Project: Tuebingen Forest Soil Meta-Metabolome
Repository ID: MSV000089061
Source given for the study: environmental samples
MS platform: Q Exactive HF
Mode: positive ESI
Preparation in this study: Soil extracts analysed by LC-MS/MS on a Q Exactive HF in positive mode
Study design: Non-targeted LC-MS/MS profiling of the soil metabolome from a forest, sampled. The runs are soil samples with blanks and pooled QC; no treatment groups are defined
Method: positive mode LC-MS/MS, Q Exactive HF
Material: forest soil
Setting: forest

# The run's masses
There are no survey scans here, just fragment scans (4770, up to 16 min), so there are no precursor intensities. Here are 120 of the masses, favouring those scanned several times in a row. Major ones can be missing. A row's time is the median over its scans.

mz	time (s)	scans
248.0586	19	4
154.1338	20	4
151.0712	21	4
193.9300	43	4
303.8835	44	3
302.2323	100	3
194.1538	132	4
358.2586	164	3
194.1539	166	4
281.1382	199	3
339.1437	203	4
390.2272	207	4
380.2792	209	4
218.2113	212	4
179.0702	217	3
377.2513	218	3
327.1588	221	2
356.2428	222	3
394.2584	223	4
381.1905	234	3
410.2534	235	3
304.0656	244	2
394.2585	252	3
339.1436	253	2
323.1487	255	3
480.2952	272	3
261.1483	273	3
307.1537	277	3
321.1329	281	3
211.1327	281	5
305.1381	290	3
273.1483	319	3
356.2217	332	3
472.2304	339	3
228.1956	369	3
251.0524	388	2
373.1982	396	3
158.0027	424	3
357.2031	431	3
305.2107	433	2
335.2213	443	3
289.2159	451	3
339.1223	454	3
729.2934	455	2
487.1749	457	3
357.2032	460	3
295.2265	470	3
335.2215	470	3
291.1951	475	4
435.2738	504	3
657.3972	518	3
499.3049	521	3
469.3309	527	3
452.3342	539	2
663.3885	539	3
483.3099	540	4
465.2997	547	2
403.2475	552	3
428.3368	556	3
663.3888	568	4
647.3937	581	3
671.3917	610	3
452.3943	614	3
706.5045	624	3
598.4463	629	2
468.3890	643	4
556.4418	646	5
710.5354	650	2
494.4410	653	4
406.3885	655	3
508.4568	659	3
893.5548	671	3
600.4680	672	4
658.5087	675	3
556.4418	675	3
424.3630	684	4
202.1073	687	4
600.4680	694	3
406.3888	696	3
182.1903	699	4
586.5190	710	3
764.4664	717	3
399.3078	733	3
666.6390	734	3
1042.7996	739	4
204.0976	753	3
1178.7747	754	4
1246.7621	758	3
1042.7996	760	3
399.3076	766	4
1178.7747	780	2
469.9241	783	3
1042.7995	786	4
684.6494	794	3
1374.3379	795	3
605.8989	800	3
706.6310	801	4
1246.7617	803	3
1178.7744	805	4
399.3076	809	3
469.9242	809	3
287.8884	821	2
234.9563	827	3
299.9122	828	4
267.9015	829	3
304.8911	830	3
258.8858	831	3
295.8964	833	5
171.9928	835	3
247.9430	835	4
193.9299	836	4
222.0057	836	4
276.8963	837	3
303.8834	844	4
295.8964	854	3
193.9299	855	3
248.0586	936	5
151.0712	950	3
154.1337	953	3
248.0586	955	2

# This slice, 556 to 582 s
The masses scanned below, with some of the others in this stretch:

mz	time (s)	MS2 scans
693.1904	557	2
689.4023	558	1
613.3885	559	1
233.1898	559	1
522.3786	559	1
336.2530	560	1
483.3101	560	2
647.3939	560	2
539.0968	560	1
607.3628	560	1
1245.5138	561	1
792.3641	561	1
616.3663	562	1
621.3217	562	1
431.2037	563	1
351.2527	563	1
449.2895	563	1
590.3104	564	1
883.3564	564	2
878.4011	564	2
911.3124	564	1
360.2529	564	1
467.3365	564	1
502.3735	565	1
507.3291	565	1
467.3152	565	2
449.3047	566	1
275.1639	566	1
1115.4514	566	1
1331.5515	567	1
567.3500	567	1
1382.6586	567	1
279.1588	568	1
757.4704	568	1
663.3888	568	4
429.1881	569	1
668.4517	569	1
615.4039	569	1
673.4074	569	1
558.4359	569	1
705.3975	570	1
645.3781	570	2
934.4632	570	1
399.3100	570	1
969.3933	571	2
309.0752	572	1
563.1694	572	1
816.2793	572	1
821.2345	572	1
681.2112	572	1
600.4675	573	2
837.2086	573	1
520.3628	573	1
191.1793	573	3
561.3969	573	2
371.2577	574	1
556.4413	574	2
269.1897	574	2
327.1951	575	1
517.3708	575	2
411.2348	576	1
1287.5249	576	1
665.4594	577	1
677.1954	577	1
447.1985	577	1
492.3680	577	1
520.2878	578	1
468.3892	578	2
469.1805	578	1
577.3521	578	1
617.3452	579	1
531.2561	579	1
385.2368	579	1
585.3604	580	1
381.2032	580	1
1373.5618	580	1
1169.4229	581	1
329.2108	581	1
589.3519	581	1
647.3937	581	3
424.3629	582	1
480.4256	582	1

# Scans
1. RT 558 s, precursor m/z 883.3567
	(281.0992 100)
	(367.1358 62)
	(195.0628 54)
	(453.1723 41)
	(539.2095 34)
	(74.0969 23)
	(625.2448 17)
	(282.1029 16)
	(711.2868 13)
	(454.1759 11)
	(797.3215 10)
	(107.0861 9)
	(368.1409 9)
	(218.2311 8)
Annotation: Ion C40H60NaO20+, likely [M+Na]+ of C40H60O20; structure open. Estimated probability 0.84. Likely class: Carboxylic acids and derivatives.
Candidates for C40H60O20 [M+Na]+, with the chance of each: 17% CC1CC(=O)OC(C)CC(=O)OC(C)CC(=O)OC(C)CC(=O)OC(C)CC(=O)OC(C)CC(=O)OC(C)CC(=O)OC(C)CC(=O)OC(C)CC(=O)OC(C)CC(=O)O1 (in silico) | 83% none of these
Peak assignments: 711.2868 = C34H47O16+ (C6H13NaO4 lost) | 539.2095 = C24H36NaO12+ | 453.1723 = C20H30NaO10+ | 367.1358 = C16H24NaO8+ | 281.0992 = C12H18NaO6+ | 195.0628 = C8H12NaO4+ | 107.0861 = C8H11+

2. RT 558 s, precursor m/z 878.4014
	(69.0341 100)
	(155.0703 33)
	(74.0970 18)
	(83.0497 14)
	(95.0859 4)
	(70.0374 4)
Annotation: Appears at about the same time as scan 1, and the two masses fit one molecule, C40H60O20, as [M+Na]+ there and [M+NH4]+ here. The ion is then C40H64NO20+.
Peak assignments: 155.0703 = C8H11O3+ | 95.0859 = C7H11+ | 83.0497 = C5H7O+ | 69.0341 = C4H5O+

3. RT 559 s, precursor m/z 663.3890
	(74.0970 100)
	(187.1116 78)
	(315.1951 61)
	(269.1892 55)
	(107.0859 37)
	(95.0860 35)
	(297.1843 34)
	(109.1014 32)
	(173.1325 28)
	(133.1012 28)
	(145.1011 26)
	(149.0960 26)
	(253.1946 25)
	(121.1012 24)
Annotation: By mass alone: 109.1014 C8H13+, 107.0859 C8H11+, 95.0860 C7H11+.

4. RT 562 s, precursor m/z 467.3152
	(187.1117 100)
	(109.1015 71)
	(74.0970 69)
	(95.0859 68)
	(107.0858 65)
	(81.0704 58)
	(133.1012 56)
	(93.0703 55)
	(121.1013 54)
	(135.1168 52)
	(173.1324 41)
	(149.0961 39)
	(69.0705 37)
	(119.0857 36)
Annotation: Best ion formula, uncertain: C30H43O4+. A better scan would help confirm this. Estimated probability 0.82.
Peak assignments: 187.1117 = C13H15O+ | 119.0857 = C9H11+ | 109.1015 = C8H13+ | 107.0858 = C8H11+ | 95.0859 = C7H11+ | 93.0703 = C7H9+ | 81.0704 = C6H9+ | 69.0705 = C5H9+

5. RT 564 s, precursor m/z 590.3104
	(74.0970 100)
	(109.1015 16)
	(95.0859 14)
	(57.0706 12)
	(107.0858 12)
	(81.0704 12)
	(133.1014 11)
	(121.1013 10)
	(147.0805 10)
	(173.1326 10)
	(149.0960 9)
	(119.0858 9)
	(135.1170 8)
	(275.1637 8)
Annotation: By mass alone: 119.0858 C9H11+, 109.1015 C8H13+, 107.0858 C8H11+, 95.0859 C7H11+.

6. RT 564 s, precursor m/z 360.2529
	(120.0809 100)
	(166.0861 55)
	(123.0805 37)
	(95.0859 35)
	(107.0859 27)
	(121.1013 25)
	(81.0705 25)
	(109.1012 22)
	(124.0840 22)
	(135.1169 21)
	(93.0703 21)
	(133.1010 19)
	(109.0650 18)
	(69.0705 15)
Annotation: Lipid FA 13:1 amide of phenylalanine (C22H33NO3, [M+H]+); chains and positions are not fixed. Estimated probability 0.95.
Peak assignments: 166.0861 = C9H12NO2+ (C13H22O lost) | 123.0805 = C8H11O+ | 120.0809 = C8H10N+ | 109.1012 = C8H13+ | 109.0650 = C7H9O+ | 107.0859 = C8H11+ | 95.0859 = C7H11+ | 93.0703 = C7H9+ | 81.0705 = C6H9+ | 69.0705 = C5H9+

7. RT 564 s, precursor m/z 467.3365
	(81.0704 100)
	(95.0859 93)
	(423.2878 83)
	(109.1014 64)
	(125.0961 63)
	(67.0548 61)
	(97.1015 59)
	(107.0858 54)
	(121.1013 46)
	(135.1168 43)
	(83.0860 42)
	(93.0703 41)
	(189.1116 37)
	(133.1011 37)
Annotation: The ion is C27H47O6+. Estimated probability 0.97. Likely class: Fatty Acyls.
Peak assignments: 189.1116 = C9H17O4+ | 125.0961 = C8H13O+ | 109.1014 = C8H13+ | 107.0858 = C8H11+ | 97.1015 = C7H13+ | 95.0859 = C7H11+ | 93.0703 = C7H9+ | 83.0860 = C6H11+ | 81.0704 = C6H9+ | 67.0548 = C5H7+

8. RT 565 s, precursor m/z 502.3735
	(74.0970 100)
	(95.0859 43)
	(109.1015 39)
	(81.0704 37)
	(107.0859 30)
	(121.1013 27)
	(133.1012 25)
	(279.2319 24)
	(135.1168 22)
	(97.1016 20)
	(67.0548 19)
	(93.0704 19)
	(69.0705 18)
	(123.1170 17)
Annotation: Best ion formula, uncertain: C27H52NO7+. This spectrum alone may not be enough to confirm it. Estimated probability 0.65.
Peak assignments: 279.2319 = C18H31O2+ | 123.1170 = C9H15+ | 109.1015 = C8H13+ | 107.0859 = C8H11+ | 97.1016 = C7H13+ | 95.0859 = C7H11+ | 93.0704 = C7H9+ | 81.0704 = C6H9+ | 69.0705 = C5H9+ | 67.0548 = C5H7+

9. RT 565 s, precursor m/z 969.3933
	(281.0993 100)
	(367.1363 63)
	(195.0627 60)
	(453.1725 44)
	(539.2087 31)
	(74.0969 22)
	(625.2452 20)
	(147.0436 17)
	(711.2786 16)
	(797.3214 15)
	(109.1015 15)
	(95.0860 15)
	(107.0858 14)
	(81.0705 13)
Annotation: By mass alone: 109.1015 C8H13+, 107.0858 C8H11+, 95.0860 C7H11+, 74.0969 C4H12N+.

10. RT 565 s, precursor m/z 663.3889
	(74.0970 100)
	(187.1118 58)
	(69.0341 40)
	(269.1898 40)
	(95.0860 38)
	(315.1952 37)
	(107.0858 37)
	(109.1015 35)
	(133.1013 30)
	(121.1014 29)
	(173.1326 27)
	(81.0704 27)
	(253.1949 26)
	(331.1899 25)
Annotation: By mass alone: 109.1015 C8H13+, 107.0858 C8H11+, 95.0860 C7H11+, 81.0704 C6H9+.

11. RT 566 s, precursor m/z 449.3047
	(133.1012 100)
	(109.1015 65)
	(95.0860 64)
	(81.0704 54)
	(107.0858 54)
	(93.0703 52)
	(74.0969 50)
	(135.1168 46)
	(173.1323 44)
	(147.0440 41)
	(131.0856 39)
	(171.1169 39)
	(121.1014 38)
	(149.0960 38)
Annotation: The ion is C30H41O3+. Estimated probability 0.99.
Peak assignments: 147.0440 = C9H7O2+ | 109.1015 = C8H13+ | 107.0858 = C8H11+ | 95.0860 = C7H11+ | 93.0703 = C7H9+ | 81.0704 = C6H9+

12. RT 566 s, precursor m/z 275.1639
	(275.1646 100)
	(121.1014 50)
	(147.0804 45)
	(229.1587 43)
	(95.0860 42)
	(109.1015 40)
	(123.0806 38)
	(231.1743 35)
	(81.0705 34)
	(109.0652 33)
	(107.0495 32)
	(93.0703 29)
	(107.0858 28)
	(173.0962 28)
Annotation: [M+H]+ of C17H22O3; a weak lead is Podocarpic acid, CC1(C(=O)O)CCCC2(C)c3cc(O)ccc3CCC12 or something close to it. Estimated probability 0.51.
Candidates for C17H22O3 [M+H]+, with the chance of each: 32% Podocarpic acid, CC1(C(=O)O)CCCC2(C)c3cc(O)ccc3CCC12 | 16% 13-Hydroxy-8,11,13-podocarpatrien-18-oic acid, CC1(C(=O)O)CCCC2(C)c3ccc(O)cc3CCC12 | 52% none of these
Peak assignments: 275.1646 = C17H23O3+ (precursor) | 231.1743 = C16H23O+ (CO2 lost) | 229.1587 = C16H21O+ (CH2O2 lost) | 173.0962 = C12H13O+ (C5H10O2 lost) | 147.0804 = C10H11O+ (C7H12O2 lost) | 123.0806 = C8H11O+ (C9H12O2 lost) | 109.1015 = C8H13+ (C9H10O3 lost) | 109.0652 = C7H9O+ (C10H14O2 lost) | 107.0858 = C8H11+ (C9H12O3 lost) | 107.0495 = C7H7O+ (C10H16O2 lost) | 95.0860 = C7H11+ (C10H12O3 lost) | 93.0703 = C7H9+ (C10H14O3 lost) | 81.0705 = C6H9+ (C11H14O3 lost)

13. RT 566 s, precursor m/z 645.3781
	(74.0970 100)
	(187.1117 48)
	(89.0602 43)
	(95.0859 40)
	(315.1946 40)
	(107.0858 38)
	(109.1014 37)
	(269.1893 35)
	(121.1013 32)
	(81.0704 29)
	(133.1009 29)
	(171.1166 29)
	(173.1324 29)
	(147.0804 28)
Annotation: By mass alone: 109.1014 C8H13+, 107.0858 C8H11+, 95.0859 C7H11+, 89.0602 C4H9O2+, 81.0704 C6H9+. Often a marker: 89.0602 (polyethylene glycol unit); isomers are possible.

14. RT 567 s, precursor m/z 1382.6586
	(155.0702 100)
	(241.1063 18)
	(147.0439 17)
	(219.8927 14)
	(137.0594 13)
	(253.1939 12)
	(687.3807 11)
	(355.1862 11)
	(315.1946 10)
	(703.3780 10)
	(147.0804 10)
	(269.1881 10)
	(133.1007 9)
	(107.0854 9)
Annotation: By mass alone: 155.0702 C8H11O3+, 107.0854 C8H11+.

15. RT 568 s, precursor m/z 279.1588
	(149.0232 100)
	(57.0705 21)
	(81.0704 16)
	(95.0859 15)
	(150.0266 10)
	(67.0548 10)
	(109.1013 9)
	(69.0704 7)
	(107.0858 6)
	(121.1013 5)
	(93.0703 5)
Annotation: Level 3: C16H22O4 | [M+H]+ | Dibutyl phthalate or isomer | CCCCOC(=O)c1ccccc1C(=O)OCCCC. Belongs to Benzenoids / Benzene and substituted derivatives.
Peak assignments: 149.0232 = C8H5O3+ (C8H18O lost) | 109.1013 = C8H13+ (C8H10O4 lost) | 95.0859 = C7H11+ (C9H12O4 lost) | 93.0703 = C7H9+ (C9H14O4 lost) | 81.0704 = C6H9+ (C10H14O4 lost) | 69.0704 = C5H9+ | 67.0548 = C5H7+

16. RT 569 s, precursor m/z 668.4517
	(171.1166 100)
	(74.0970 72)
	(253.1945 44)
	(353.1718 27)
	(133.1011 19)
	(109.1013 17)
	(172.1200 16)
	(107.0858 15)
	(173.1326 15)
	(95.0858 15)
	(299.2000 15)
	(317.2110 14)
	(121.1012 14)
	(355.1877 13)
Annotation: The ion is C40H62NO7+. Estimated probability 0.94.
Peak assignments: 317.2110 = C20H29O3+ | 299.2000 = C20H27O2+ | 253.1945 = C19H25+ | 109.1013 = C8H13+ | 107.0858 = C8H11+ | 95.0858 = C7H11+

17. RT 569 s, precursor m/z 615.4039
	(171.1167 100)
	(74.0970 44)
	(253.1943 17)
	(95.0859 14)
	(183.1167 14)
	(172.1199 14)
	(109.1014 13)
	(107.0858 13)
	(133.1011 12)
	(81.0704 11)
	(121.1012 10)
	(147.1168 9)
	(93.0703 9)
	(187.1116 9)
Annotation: Best ion formula, uncertain: C40H55O5+. Another ion of the same compound would help confirm this. Estimated probability 0.65.
Peak assignments: 253.1943 = C19H25+ | 187.1116 = C13H15O+ | 183.1167 = C14H15+ | 109.1014 = C8H13+ | 107.0858 = C8H11+ | 95.0859 = C7H11+ | 93.0703 = C7H9+ | 81.0704 = C6H9+

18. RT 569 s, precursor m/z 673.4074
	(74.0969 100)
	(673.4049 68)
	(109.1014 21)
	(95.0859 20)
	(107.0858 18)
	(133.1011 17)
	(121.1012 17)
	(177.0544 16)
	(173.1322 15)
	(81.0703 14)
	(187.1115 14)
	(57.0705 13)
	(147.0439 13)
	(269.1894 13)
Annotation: Ion C40H58NaO7+, likely [M+Na]+ of C40H58O7; structure open. Another ion of the same compound would help confirm this. Estimated probability 0.87.
Peak assignments: 673.4049 = C40H58NaO7+ (precursor) | 269.1894 = C19H25O+ | 187.1115 = C13H15O+ | 177.0544 = C10H9O3+ | 147.0439 = C9H7O2+ | 109.1014 = C8H13+ | 107.0858 = C8H11+ | 95.0859 = C7H11+ | 81.0703 = C6H9+ | 57.0705 = C4H9+

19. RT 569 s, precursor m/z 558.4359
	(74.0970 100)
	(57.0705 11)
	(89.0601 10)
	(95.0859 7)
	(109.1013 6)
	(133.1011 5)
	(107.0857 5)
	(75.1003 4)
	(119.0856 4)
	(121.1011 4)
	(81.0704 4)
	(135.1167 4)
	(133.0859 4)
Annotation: Best ion formula, uncertain: C31H60NO7+. This spectrum alone may not be enough to confirm it. Estimated probability 0.58.
Peak assignments: 119.0856 = C9H11+ | 109.1013 = C8H13+ | 107.0857 = C8H11+ | 95.0859 = C7H11+ | 81.0704 = C6H9+ | 57.0705 = C4H9+

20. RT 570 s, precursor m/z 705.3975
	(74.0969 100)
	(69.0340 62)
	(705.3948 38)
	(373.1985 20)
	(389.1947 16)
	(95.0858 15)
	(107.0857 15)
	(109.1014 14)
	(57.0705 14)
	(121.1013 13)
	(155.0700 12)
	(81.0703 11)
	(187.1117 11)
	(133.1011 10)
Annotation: By mass alone: 155.0700 C8H11O3+, 109.1014 C8H13+, 107.0857 C8H11+, 95.0858 C7H11+, 81.0703 C6H9+, 74.0969 C4H12N+.

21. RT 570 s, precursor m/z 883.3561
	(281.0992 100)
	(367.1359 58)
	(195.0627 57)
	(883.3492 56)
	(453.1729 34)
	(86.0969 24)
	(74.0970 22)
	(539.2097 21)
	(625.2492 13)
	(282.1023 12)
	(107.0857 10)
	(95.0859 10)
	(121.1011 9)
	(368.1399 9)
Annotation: By mass alone: 107.0857 C8H11+, 95.0859 C7H11+, 86.0969 C5H12N+. Often a marker: 86.0969 (leucine or isoleucine immonium); isomers are possible.

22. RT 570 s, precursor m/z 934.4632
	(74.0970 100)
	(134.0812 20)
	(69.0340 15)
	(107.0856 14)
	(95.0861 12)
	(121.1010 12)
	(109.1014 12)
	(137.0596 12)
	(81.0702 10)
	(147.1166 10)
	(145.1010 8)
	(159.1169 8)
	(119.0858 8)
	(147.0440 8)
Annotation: Best ion formula, uncertain: C44H72NO20+. Estimated probability 0.58.
Peak assignments: 147.0440 = C9H7O2+ | 137.0596 = C8H9O2+ | 134.0812 = C5H12NO3+ | 119.0858 = C9H11+ | 109.1014 = C8H13+ | 107.0856 = C8H11+ | 95.0861 = C7H11+ | 81.0702 = C6H9+ | 74.0970 = C4H12N+ | 69.0340 = C4H5O+

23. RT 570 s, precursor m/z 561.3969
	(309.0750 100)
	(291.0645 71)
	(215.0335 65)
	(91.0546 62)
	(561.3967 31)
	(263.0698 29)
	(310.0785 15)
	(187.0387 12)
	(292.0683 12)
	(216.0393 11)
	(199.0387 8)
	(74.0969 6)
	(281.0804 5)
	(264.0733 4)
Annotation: The ion is C28H58NaO9+. Another ion of the same compound would help confirm this.

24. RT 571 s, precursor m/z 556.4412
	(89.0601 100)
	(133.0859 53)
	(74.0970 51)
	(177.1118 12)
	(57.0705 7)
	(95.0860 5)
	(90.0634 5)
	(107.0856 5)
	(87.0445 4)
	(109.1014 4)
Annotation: The ion is C28H62NO9+. Estimated probability 1.00. Likely class: Organooxygen compounds.
Peak assignments: 177.1118 = C8H17O4+ | 109.1014 = C8H13+ | 107.0856 = C8H11+ | 95.0860 = C7H11+ | 89.0601 = C4H9O2+ | 87.0445 = C4H7O2+ | 57.0705 = C4H9+

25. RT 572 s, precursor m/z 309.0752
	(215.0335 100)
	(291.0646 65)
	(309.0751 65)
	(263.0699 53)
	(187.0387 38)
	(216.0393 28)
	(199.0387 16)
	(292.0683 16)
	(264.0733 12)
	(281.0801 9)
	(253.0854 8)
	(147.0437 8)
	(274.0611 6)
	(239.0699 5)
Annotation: The ion is C18H13O5+. Estimated probability 0.99.
Peak assignments: 309.0751 = C18H13O5+ (precursor) | 291.0646 = C18H11O4+ (H2O lost) | 281.0801 = C17H13O4+ (CO lost) | 263.0699 = C17H11O3+ (CH2O2 lost) | 253.0854 = C16H13O3+ (C2O2 lost) | 239.0699 = C15H11O3+ (C3H2O2 lost) | 215.0335 = C12H7O4+ (C6H6O lost) | 199.0387 = C12H7O3+ (C6H6O2 lost) | 187.0387 = C11H7O3+ (C7H6O2 lost) | 147.0437 = C9H7O2+ (C9H6O3 lost)

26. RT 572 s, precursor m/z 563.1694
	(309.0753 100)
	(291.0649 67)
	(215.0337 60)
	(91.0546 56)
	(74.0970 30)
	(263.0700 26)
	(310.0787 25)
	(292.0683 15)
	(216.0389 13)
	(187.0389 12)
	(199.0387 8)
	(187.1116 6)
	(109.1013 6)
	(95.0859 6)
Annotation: Ion C34H27O8+, likely [M+H]+ of C34H26O8; structure open. Estimated probability 0.93.
Peak assignments: 309.0753 = C18H13O5+ | 291.0649 = C18H11O4+ | 263.0700 = C17H11O3+ | 215.0337 = C12H7O4+ | 199.0387 = C12H7O3+ | 187.1116 = C13H15O+ | 187.0389 = C11H7O3+ | 109.1013 = C8H13+ | 95.0859 = C7H11+ | 91.0546 = C7H7+

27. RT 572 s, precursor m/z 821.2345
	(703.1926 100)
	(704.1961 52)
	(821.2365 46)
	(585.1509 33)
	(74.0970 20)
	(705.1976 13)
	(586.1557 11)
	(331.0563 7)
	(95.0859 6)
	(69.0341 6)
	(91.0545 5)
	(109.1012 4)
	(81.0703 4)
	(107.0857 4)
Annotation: Best ion formula, uncertain: C50H38NaO10+. Estimated probability 0.57.
Candidates for C50H38O10 [M+Na]+, with the chance of each: 42% O=C(Cc1ccccc1)Oc1c(OC(=O)Cc2ccccc2)c(-c2ccc(O)cc2)c(OC(=O)Cc2ccccc2)c(OC(=O)Cc2ccccc2)c1-c1ccc(O)cc1 | 58% none of these
Peak assignments: 821.2365 = C50H38NaO10+ (precursor) | 703.1926 = C42H32NaO9+ (C8H6O lost) | 585.1509 = C34H26NaO8+ | 109.1012 = C8H13+ | 107.0857 = C8H11+ | 95.0859 = C7H11+ | 91.0545 = C7H7+ | 81.0703 = C6H9+ | 69.0341 = C4H5O+

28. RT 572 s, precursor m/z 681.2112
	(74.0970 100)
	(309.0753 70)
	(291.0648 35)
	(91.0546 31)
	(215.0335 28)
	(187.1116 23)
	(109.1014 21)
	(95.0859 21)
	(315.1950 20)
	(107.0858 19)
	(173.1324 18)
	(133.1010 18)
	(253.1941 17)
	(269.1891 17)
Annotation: By mass alone: 109.1014 C8H13+, 107.0858 C8H11+, 95.0859 C7H11+, 91.0546 C7H7+. Often a marker: 91.0546 (benzyl or tropylium); isomers are possible.

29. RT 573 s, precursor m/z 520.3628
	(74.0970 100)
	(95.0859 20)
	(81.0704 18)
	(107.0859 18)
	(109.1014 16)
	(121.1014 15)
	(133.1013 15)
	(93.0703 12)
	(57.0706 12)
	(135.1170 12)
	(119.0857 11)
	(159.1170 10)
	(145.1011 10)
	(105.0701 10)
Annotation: Best ion formula, uncertain: C30H50NO6+. Estimated probability 0.84.
Peak assignments: 119.0857 = C9H11+ | 109.1014 = C8H13+ | 107.0859 = C8H11+ | 105.0701 = C8H9+ | 95.0859 = C7H11+ | 93.0703 = C7H9+ | 81.0704 = C6H9+ | 57.0706 = C4H9+

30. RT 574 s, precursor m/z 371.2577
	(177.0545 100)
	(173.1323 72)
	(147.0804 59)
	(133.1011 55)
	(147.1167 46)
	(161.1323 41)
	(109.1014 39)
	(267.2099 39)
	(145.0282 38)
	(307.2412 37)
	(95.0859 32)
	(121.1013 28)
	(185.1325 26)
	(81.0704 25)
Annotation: The ion is C24H35O3+. Estimated probability 0.95.
Candidates for C24H34O3 [M+H]+, with the chance of each: 6% 3beta-Hydroxychola-5,16,22-trien-24-oic Acid, CC(C=CC(=O)O)C1=CCC2C3CC=C4CC(O)CCC4(C)C3CCC12C | 6% CC=C(C)C(=O)OC1CCC2(C)C(=CCC3C4CCC(=O)C4(C)CCC32)C1 | 88% none of these
Peak assignments: 307.2412 = C23H31+ (CH2O2 + H2O lost) | 267.2099 = C20H27+ (C4H8O3 lost) | 185.1325 = C14H17+ (C10H18O3 lost) | 177.0545 = C10H9O3+ (C14H26 lost) | 161.1323 = C12H17+ | 147.0804 = C10H11O+ | 145.0282 = C9H5O2+ | 109.1014 = C8H13+ | 95.0859 = C7H11+ | 81.0704 = C6H9+

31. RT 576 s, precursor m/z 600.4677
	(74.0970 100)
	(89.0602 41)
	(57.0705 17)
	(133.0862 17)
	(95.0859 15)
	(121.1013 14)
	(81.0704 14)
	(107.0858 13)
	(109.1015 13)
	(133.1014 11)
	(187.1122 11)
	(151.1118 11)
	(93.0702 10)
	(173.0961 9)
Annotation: Best ion formula, uncertain: C30H66NO10+. Estimated probability 0.83.
Peak assignments: 187.1122 = C13H15O+ | 173.0961 = C12H13O+ | 151.1118 = C10H15O+ | 109.1015 = C8H13+ | 107.0858 = C8H11+ | 95.0859 = C7H11+ | 93.0702 = C7H9+ | 89.0602 = C4H9O2+ | 81.0704 = C6H9+ | 57.0705 = C4H9+

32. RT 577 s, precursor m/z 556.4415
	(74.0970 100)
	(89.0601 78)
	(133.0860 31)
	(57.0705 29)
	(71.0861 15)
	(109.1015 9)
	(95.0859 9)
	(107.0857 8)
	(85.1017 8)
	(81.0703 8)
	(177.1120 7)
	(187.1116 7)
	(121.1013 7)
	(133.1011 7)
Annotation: Best ion formula, uncertain: C28H62NO9+. Estimated probability 0.85.
Peak assignments: 187.1116 = C13H15O+ | 177.1120 = C8H17O4+ | 109.1015 = C8H13+ | 107.0857 = C8H11+ | 95.0859 = C7H11+ | 89.0601 = C4H9O2+ | 85.1017 = C6H13+ | 81.0703 = C6H9+ | 71.0861 = C5H11+ | 57.0705 = C4H9+

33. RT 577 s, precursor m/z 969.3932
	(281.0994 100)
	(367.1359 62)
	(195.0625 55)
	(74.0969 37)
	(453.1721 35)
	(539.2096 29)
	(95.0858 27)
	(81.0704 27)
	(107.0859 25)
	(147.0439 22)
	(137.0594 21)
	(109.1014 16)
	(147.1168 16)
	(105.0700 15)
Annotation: By mass alone: 109.1014 C8H13+, 107.0859 C8H11+, 105.0700 C8H9+, 95.0858 C7H11+, 81.0704 C6H9+.

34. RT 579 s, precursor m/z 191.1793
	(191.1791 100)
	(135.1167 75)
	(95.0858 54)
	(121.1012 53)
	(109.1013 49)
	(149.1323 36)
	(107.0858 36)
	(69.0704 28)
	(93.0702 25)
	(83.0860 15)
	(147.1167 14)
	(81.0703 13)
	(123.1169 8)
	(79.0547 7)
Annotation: The ion is C14H23+. Estimated probability 1.00.
Peak assignments: 191.1791 = C14H23+ (precursor) | 149.1323 = C11H17+ (C3H6 lost) | 123.1169 = C9H15+ (C5H8 lost) | 109.1013 = C8H13+ (C6H10 lost) | 107.0858 = C8H11+ (C6H12 lost) | 95.0858 = C7H11+ (C7H12 lost) | 93.0702 = C7H9+ (C7H14 lost) | 83.0860 = C6H11+ (C8H12 lost) | 81.0703 = C6H9+ (C8H14 lost) | 79.0547 = C6H7+ (C8H16 lost) | 69.0704 = C5H9+ (C9H14 lost)

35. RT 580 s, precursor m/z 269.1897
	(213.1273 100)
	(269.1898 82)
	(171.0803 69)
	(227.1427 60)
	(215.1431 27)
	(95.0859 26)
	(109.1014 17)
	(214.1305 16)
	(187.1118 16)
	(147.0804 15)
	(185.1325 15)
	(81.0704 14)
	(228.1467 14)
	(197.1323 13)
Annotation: The ion is C19H25O+. May be an in-source fragment. Estimated probability 1.00.
Peak assignments: 269.1898 = C19H25O+ (precursor) | 227.1427 = C16H19O+ (C3H6 lost) | 215.1431 = C15H19O+ (C4H6 lost) | 213.1273 = C15H17O+ (C4H8 lost) | 197.1323 = C15H17+ (C4H8O lost) | 187.1118 = C13H15O+ (C6H10 lost) | 185.1325 = C14H17+ (C5H8O lost) | 171.0803 = C12H11O+ (C7H14 lost) | 147.0804 = C10H11O+ (C9H14 lost) | 109.1014 = C8H13+ (C11H12O lost) | 95.0859 = C7H11+ (C12H14O lost) | 81.0704 = C6H9+ (C13H16O lost)

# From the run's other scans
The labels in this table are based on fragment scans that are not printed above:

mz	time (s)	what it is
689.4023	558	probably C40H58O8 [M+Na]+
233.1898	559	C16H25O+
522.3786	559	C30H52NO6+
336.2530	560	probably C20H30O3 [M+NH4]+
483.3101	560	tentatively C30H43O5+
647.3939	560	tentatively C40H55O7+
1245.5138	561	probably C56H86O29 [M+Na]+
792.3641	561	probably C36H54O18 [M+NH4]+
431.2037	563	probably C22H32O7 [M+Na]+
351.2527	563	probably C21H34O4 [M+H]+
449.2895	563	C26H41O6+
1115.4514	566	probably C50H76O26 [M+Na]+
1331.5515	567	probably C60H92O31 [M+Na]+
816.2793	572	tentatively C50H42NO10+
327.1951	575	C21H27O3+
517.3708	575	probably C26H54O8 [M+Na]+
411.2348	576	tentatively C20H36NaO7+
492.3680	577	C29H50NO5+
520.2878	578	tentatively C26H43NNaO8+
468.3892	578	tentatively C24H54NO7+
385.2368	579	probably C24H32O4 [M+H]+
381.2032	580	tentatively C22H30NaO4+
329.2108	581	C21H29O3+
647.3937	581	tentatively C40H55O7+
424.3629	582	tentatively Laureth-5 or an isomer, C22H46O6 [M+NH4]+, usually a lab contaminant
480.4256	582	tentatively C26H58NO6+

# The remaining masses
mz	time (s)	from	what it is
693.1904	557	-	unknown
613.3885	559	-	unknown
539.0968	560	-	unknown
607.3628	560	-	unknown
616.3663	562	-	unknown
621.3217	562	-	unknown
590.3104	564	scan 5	unknown
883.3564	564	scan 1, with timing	probably [M+Na]+ of the molecule that gives 878.4011 (C40H60O20)
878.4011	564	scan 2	probably C40H60O20 [M+NH4]+
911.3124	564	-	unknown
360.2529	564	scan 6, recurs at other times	FA 13:1 amide of phenylalanine, C22H33NO3 [M+H]+ (perhaps background, or a peak's tail)
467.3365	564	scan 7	C27H47O6+
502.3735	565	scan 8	tentatively C27H52NO7+
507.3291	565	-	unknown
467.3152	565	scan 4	tentatively C30H43O4+
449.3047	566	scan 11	C30H41O3+
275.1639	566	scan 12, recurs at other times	tentatively Podocarpic acid or an isomer, C17H22O3 [M+H]+ (perhaps background, or a peak's tail)
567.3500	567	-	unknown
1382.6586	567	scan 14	unknown
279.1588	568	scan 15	tentatively Dibutyl phthalate or an isomer, C16H22O4 [M+H]+, usually a lab contaminant
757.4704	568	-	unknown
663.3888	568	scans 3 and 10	unknown
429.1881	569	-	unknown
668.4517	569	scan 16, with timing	probably [M+NH4]+ of the molecule that gives 673.4074 (C40H58O7)
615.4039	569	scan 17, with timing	probably [M+H-2H2O]+ of the molecule that gives 673.4074 (C40H58O7)
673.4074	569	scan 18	probably C40H58O7 [M+Na]+
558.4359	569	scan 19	tentatively C31H60NO7+
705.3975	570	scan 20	unknown
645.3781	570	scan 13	unknown
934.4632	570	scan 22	tentatively C44H72NO20+
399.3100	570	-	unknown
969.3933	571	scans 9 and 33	unknown
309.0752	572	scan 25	C18H13O5+
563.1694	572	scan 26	probably C34H26O8 [M+H]+
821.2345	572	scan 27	tentatively C50H38NaO10+
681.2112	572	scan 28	unknown
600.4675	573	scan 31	tentatively C30H66NO10+
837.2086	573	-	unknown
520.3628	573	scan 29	tentatively C30H50NO6+
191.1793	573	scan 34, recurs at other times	C14H23+ (perhaps background, or a peak's tail)
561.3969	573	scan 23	probably C28H58NaO9+
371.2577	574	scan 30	C24H35O3+
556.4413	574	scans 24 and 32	C28H62NO9+
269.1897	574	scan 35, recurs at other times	C19H25O+ (perhaps background, or a peak's tail)
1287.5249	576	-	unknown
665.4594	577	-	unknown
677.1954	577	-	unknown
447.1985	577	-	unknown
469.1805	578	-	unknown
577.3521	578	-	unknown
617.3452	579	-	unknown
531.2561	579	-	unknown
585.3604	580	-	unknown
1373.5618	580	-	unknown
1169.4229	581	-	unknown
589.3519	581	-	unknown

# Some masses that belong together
- At 564 s, 2 masses probably come from one molecule, C40H60O20: 878.4011 [M+NH4]+ and 883.3564 [M+Na]+.
- At 569 s, 3 masses probably come from one molecule, C40H58O7: 673.4074 [M+Na]+, 668.4517 [M+NH4]+ and 615.4039 [M+H-2H2O]+.